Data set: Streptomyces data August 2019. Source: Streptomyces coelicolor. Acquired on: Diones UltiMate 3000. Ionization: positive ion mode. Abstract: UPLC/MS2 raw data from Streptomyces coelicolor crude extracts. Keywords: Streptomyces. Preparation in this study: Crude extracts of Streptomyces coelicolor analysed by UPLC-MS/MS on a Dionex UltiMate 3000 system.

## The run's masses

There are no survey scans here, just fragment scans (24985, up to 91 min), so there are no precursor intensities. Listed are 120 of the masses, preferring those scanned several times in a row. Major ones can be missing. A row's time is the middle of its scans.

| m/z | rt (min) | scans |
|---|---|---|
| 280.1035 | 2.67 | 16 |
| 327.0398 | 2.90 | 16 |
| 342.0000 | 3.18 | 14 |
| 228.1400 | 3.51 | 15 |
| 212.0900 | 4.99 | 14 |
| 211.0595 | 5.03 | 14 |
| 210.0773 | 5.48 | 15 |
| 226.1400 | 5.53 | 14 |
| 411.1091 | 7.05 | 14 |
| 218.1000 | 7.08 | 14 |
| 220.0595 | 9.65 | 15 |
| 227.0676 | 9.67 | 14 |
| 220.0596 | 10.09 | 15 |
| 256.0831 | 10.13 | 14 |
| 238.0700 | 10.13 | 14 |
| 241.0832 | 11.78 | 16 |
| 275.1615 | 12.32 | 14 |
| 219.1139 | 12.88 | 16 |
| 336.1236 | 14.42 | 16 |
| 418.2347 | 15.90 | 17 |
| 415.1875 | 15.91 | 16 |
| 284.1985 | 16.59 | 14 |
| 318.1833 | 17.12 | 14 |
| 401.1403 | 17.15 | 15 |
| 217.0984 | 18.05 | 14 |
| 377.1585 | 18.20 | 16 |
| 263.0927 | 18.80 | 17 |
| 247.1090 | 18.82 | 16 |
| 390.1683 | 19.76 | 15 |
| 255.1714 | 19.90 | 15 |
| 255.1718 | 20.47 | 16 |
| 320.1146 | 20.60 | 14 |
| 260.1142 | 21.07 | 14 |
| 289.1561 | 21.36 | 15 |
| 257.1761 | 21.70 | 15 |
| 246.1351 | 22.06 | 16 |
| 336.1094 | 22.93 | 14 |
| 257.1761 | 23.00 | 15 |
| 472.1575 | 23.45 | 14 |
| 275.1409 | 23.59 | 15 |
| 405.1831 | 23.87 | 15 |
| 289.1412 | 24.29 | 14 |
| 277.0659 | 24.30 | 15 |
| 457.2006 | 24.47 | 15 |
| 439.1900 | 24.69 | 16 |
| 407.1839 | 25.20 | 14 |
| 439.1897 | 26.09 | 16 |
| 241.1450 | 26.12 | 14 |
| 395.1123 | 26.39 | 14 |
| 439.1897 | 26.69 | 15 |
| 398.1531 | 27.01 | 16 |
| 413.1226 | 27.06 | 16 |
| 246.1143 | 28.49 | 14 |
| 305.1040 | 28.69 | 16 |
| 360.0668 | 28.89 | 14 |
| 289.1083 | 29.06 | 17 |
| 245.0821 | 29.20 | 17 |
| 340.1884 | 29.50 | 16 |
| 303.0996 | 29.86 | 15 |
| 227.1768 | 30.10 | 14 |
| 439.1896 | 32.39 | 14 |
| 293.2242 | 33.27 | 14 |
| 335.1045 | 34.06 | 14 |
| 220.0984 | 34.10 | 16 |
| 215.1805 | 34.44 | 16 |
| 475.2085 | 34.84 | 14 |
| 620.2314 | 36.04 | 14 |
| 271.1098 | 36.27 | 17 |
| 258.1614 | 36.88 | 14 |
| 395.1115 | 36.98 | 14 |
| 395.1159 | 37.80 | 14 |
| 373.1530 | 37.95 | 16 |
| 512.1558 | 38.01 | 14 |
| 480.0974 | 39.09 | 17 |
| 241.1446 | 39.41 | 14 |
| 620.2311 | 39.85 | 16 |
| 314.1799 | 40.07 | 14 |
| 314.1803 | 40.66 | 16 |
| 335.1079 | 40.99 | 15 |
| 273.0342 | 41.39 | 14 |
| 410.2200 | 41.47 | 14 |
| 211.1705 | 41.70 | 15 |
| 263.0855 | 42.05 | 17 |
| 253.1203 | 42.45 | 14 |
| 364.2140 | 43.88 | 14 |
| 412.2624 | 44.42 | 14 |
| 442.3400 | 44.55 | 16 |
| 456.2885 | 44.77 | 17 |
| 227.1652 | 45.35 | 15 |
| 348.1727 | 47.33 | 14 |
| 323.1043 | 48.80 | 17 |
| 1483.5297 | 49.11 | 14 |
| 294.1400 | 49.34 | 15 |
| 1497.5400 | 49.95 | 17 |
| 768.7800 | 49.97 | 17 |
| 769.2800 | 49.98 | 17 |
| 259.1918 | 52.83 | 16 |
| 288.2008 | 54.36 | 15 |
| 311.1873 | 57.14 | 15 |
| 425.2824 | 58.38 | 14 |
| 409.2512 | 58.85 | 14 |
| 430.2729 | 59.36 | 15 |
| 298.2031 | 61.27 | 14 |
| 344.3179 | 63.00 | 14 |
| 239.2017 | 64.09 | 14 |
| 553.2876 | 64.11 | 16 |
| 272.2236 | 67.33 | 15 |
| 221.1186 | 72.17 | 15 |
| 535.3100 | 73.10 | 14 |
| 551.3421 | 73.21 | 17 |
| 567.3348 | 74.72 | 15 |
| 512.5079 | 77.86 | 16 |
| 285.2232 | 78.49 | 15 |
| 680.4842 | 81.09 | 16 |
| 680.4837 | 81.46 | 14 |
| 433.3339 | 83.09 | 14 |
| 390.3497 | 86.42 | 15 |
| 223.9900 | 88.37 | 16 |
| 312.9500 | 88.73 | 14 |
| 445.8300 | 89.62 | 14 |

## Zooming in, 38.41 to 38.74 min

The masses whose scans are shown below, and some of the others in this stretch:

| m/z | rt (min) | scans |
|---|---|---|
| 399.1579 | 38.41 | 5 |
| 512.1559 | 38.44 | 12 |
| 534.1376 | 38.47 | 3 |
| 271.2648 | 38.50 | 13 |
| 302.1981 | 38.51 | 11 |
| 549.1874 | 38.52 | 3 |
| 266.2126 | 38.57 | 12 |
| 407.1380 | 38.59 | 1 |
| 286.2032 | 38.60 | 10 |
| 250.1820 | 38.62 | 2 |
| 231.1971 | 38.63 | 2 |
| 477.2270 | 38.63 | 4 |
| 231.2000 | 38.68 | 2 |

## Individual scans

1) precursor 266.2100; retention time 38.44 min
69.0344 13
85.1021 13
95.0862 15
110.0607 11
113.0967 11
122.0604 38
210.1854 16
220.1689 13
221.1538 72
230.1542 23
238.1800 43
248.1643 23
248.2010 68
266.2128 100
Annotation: Peaks explained: 248.2010 C16H26NO+, 221.1538 C14H21O2+. Ion formula probably C16H28NO2+. Estimated probability 0.79.

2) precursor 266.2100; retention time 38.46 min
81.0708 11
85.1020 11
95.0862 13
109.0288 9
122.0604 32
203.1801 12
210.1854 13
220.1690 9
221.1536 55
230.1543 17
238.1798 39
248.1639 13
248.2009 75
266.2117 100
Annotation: Fragment formulas: 248.2009 C16H26NO+, 238.1798 C14H24NO2+, 221.1536 C14H21O2+. Ion formula probably C16H28NO2+. Estimated probability 0.79.

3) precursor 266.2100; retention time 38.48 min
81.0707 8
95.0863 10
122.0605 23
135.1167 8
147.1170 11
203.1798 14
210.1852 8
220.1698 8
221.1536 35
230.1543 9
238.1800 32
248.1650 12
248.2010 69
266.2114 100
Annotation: Assigned product ions: 248.2010 C16H26NO+, 238.1800 C14H24NO2+, 221.1536 C14H21O2+, 203.1798 C15H23+, 147.1170 C11H15+, 122.0605 C7H8NO+. Ion formula probably C16H28NO2+. Estimated probability 0.79.

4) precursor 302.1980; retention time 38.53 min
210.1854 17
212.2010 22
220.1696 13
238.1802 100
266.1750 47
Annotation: Fragment formulas: 266.1750 C15H24NO3+, 238.1802 C14H24NO2+. Likely formula C15H27NO5 ([M+H]+, ion C15H28NO5+). Estimated probability 0.98.

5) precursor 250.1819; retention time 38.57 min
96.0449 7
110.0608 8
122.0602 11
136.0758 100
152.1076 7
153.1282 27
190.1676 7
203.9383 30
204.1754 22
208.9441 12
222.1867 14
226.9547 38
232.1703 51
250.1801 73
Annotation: Precursor loses H2O to 232.1703, CO to 222.1867, CH2O2 to 204.1754. Assigned product ions: 232.1703 C15H22NO+, 204.1754 C14H22N+, 153.1282 C10H17O+, 136.0758 C8H10NO+. Likely formula C15H23NO2 ([M+H]+, ion C15H24NO2+). Estimated probability 0.71.
Chance of each structure for C15H23NO2 [M+H]+: 0.06 4-(4,8-dimethyl-6-oxonon-4-enyl)-1,2-dihydropyrrol-5-one, CC(=CC(=O)CC(C)C)CCCC1=CCNC1=O; 0.06 CCCCCC(O)C=CCNc1ccc(O)cc1; 0.88 something else

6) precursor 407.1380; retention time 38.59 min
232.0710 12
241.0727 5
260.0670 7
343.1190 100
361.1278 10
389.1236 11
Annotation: Precursor loses CH2O2 + H2O to 343.1190. Assigned product ions: 389.1236 C21H17N4O4+, 343.1190 C20H15N4O2+, 260.0670 C12H10N3O4+, 241.0727 C12H9N4O2+, 232.0710 C11H10N3O3+. Likely formula C21H18N4O5 ([M+H]+, ion C21H19N4O5+). Estimated probability 0.88.

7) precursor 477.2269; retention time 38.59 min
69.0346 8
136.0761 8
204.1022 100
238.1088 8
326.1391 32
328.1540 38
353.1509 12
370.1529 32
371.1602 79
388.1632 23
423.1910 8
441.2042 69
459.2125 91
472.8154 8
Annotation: Precursor loses 2 H2O to 441.2042. Small ions: 69.0346 C4H5O+. Formula candidates: C24H33N2O8+ 0.40. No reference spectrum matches.

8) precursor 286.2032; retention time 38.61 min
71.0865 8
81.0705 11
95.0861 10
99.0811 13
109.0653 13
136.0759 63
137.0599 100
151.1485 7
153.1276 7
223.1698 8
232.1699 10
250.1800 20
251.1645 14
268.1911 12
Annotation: Assigned ions: 251.1645 C15H23O3+, 250.1800 C15H24NO2+, 137.0599 C8H9O2+, 136.0759 C8H10NO+. Composition C15H28NO4+; not identified further. Estimated probability 1.00.

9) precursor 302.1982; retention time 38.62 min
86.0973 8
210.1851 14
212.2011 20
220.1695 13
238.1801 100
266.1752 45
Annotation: Likely formula C15H27NO5 ([M+H]+, ion C15H28NO5+). Estimated probability 0.97.

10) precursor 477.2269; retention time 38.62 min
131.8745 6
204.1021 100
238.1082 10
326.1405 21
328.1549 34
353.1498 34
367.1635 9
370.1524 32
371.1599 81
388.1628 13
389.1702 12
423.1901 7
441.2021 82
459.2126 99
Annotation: Formula candidates: C24H33N2O8+ 0.43. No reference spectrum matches.

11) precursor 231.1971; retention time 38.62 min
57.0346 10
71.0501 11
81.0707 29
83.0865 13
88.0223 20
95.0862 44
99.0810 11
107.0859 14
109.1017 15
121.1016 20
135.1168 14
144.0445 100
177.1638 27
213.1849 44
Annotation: Precursor loses H2O to 213.1849, 3 H2O to 177.1638. Peaks explained: 213.1849 C13H25O2+, 95.0862 C7H11+, 81.0707 C6H9+. Likely formula C13H26O3 ([M+H]+, ion C13H27O3+). Estimated probability 0.91.

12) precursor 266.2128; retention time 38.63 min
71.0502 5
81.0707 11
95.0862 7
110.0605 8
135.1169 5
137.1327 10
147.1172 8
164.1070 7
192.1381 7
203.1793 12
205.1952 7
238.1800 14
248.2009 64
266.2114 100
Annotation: Peaks explained: 248.2009 C16H26NO+, 238.1800 C14H24NO2+, 203.1793 C15H23+, 147.1172 C11H15+, 137.1327 C10H17+, 81.0707 C6H9+. Composition C16H28NO2+; not identified further. Estimated probability 0.99.

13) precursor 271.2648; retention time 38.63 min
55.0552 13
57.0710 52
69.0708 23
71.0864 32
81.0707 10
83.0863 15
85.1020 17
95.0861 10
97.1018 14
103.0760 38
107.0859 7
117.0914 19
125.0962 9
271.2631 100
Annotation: Assigned product ions: 103.0760 C5H11O2+, 71.0864 C5H11+, 69.0708 C5H9+, 57.0710 C4H9+. Likely formula C17H34O2 ([M+H]+, ion C17H35O2+). Estimated probability 0.99.
Chance of each structure for C17H34O2 [M+H]+: 0.38 Methyl hexadecanoate, CCCCCCCCCCCCCCCC(=O)OC; 0.62 something else

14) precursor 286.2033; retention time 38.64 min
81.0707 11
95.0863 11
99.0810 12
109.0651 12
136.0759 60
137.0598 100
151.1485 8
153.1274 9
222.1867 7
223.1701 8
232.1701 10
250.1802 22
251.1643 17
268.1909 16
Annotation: Assigned product ions: 251.1643 C15H23O3+, 250.1802 C15H24NO2+, 137.0598 C8H9O2+, 136.0759 C8H10NO+. Composition C15H28NO4+; not identified further. Estimated probability 1.00.

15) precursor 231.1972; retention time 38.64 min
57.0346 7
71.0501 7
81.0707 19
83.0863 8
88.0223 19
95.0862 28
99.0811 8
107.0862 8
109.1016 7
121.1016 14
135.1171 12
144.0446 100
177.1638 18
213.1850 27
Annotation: Precursor loses H2O to 213.1850, 3 H2O to 177.1638. Composition C13H27O3+; not identified further. This ion alone may not settle the call. Much of the strong signal is not assigned to this ion.

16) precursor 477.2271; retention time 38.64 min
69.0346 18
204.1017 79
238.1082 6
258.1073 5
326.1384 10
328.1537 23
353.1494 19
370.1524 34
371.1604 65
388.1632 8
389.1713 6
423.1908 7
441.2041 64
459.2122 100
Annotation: Precursor loses 2 H2O to 441.2041. Small ions: 69.0346 C4H5O+. Formula candidates: C24H33N2O8+ 0.10. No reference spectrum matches.

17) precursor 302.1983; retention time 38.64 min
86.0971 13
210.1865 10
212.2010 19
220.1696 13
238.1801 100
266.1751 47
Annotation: Peaks explained: 266.1751 C15H24NO3+, 238.1801 C14H24NO2+, 212.2010 C13H26NO+. Likely formula C15H27NO5 ([M+H]+, ion C15H28NO5+). Estimated probability 0.96.

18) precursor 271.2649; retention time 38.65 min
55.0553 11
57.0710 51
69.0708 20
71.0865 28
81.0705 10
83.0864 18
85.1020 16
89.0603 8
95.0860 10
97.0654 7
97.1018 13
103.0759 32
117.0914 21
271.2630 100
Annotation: Fragments: 117.0914 C6H13O2+, 103.0759 C5H11O2+, 83.0864 C6H11+, 71.0865 C5H11+, 69.0708 C5H9+, 57.0710 C4H9+. Likely formula C17H34O2 ([M+H]+, ion C17H35O2+). Estimated probability 0.99. Likely class: Fatty Acyls.
Chance of each structure for C17H34O2 [M+H]+: 0.38 Methyl hexadecanoate, CCCCCCCCCCCCCCCC(=O)OC; 0.62 something else

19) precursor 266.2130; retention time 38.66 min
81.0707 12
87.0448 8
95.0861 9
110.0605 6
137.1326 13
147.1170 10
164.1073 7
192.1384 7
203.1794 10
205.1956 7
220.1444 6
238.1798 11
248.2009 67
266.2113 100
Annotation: Peaks explained: 248.2009 C16H26NO+, 137.1326 C10H17+. Composition C16H28NO2+; not identified further. Estimated probability 0.99.

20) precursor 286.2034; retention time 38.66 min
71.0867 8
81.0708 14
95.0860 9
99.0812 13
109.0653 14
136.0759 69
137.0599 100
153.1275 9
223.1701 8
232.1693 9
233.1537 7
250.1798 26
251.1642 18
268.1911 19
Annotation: Peaks explained: 268.1911 C15H26NO3+, 250.1798 C15H24NO2+, 137.0599 C8H9O2+, 136.0759 C8H10NO+. Composition C15H28NO4+; not identified further. Estimated probability 1.00.

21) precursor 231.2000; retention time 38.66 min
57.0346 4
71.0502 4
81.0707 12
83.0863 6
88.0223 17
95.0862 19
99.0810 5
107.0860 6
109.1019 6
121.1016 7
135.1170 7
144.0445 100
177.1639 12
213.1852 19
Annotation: No confident formula. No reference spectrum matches.

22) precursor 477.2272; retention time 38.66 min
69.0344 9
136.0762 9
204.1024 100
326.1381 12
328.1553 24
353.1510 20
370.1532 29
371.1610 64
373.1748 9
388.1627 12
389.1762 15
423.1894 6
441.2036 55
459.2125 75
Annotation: Precursor loses 2 H2O to 441.2036. Small ions: 136.0762 C8H10NO+, 69.0344 C4H5O+. Formula candidates: C24H33N2O8+ 0.09. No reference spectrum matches.

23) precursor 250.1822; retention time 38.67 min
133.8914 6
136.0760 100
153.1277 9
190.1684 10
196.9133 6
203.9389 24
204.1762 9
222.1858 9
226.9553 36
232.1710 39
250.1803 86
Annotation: Assigned ions: 232.1710 C15H22NO+, 222.1858 C14H24NO+, 136.0760 C8H10NO+. Composition C15H24NO2+; not identified further. Estimated probability 0.97.

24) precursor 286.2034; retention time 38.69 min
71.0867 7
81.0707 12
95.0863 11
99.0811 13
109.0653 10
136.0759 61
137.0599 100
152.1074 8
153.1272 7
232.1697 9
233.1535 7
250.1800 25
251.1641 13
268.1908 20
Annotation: Fragment formulas: 137.0599 C8H9O2+, 136.0759 C8H10NO+. Composition C15H28NO4+; not identified further. Estimated probability 1.00.

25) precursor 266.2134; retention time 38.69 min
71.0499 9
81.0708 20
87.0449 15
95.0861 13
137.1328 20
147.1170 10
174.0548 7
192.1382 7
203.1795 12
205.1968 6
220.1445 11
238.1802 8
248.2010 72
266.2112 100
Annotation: Fragment formulas: 248.2010 C16H26NO+, 137.1328 C10H17+, 81.0708 C6H9+. Composition C16H28NO2+; not identified further. Estimated probability 0.99.

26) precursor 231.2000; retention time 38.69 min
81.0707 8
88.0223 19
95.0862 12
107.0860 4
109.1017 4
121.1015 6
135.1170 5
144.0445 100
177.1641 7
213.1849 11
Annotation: No confident formula. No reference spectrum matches.

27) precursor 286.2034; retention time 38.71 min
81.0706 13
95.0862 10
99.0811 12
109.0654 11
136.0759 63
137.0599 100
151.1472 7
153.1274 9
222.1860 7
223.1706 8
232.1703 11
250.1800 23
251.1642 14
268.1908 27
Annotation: Composition C15H28NO4+; not identified further. Estimated probability 1.00.

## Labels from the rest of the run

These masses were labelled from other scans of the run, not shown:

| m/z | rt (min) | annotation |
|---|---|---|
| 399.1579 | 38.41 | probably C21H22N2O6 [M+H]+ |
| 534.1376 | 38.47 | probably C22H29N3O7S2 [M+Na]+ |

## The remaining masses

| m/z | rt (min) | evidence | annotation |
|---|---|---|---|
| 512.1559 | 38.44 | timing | probably [M+H]+ of the molecule that gives 534.1376 (C22H29N3O7S2) |
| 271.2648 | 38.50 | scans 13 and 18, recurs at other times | probably C17H34O2 [M+H]+ (perhaps background, or a peak's tail) |
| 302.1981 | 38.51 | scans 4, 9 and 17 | probably C15H27NO5 [M+H]+ |
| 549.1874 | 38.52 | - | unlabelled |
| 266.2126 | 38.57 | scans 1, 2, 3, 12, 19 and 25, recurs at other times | tentatively C16H28NO2+ (perhaps background, or a peak's tail) |
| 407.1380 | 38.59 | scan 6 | probably C21H18N4O5 [M+H]+ |
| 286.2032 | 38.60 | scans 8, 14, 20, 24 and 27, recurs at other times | C15H28NO4+ (perhaps background, or a peak's tail) |
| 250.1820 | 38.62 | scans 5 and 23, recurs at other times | probably C15H23NO2 [M+H]+ (perhaps background, or a peak's tail) |
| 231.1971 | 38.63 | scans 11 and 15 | probably C13H26O3 [M+H]+ |
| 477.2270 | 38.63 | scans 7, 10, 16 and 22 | unlabelled |
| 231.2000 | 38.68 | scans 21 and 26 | unlabelled |

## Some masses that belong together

- At 38.47 min, 2 masses probably come from one molecule, C22H29N3O7S2: 534.1376 [M+Na]+ and 512.1559 [M+H]+.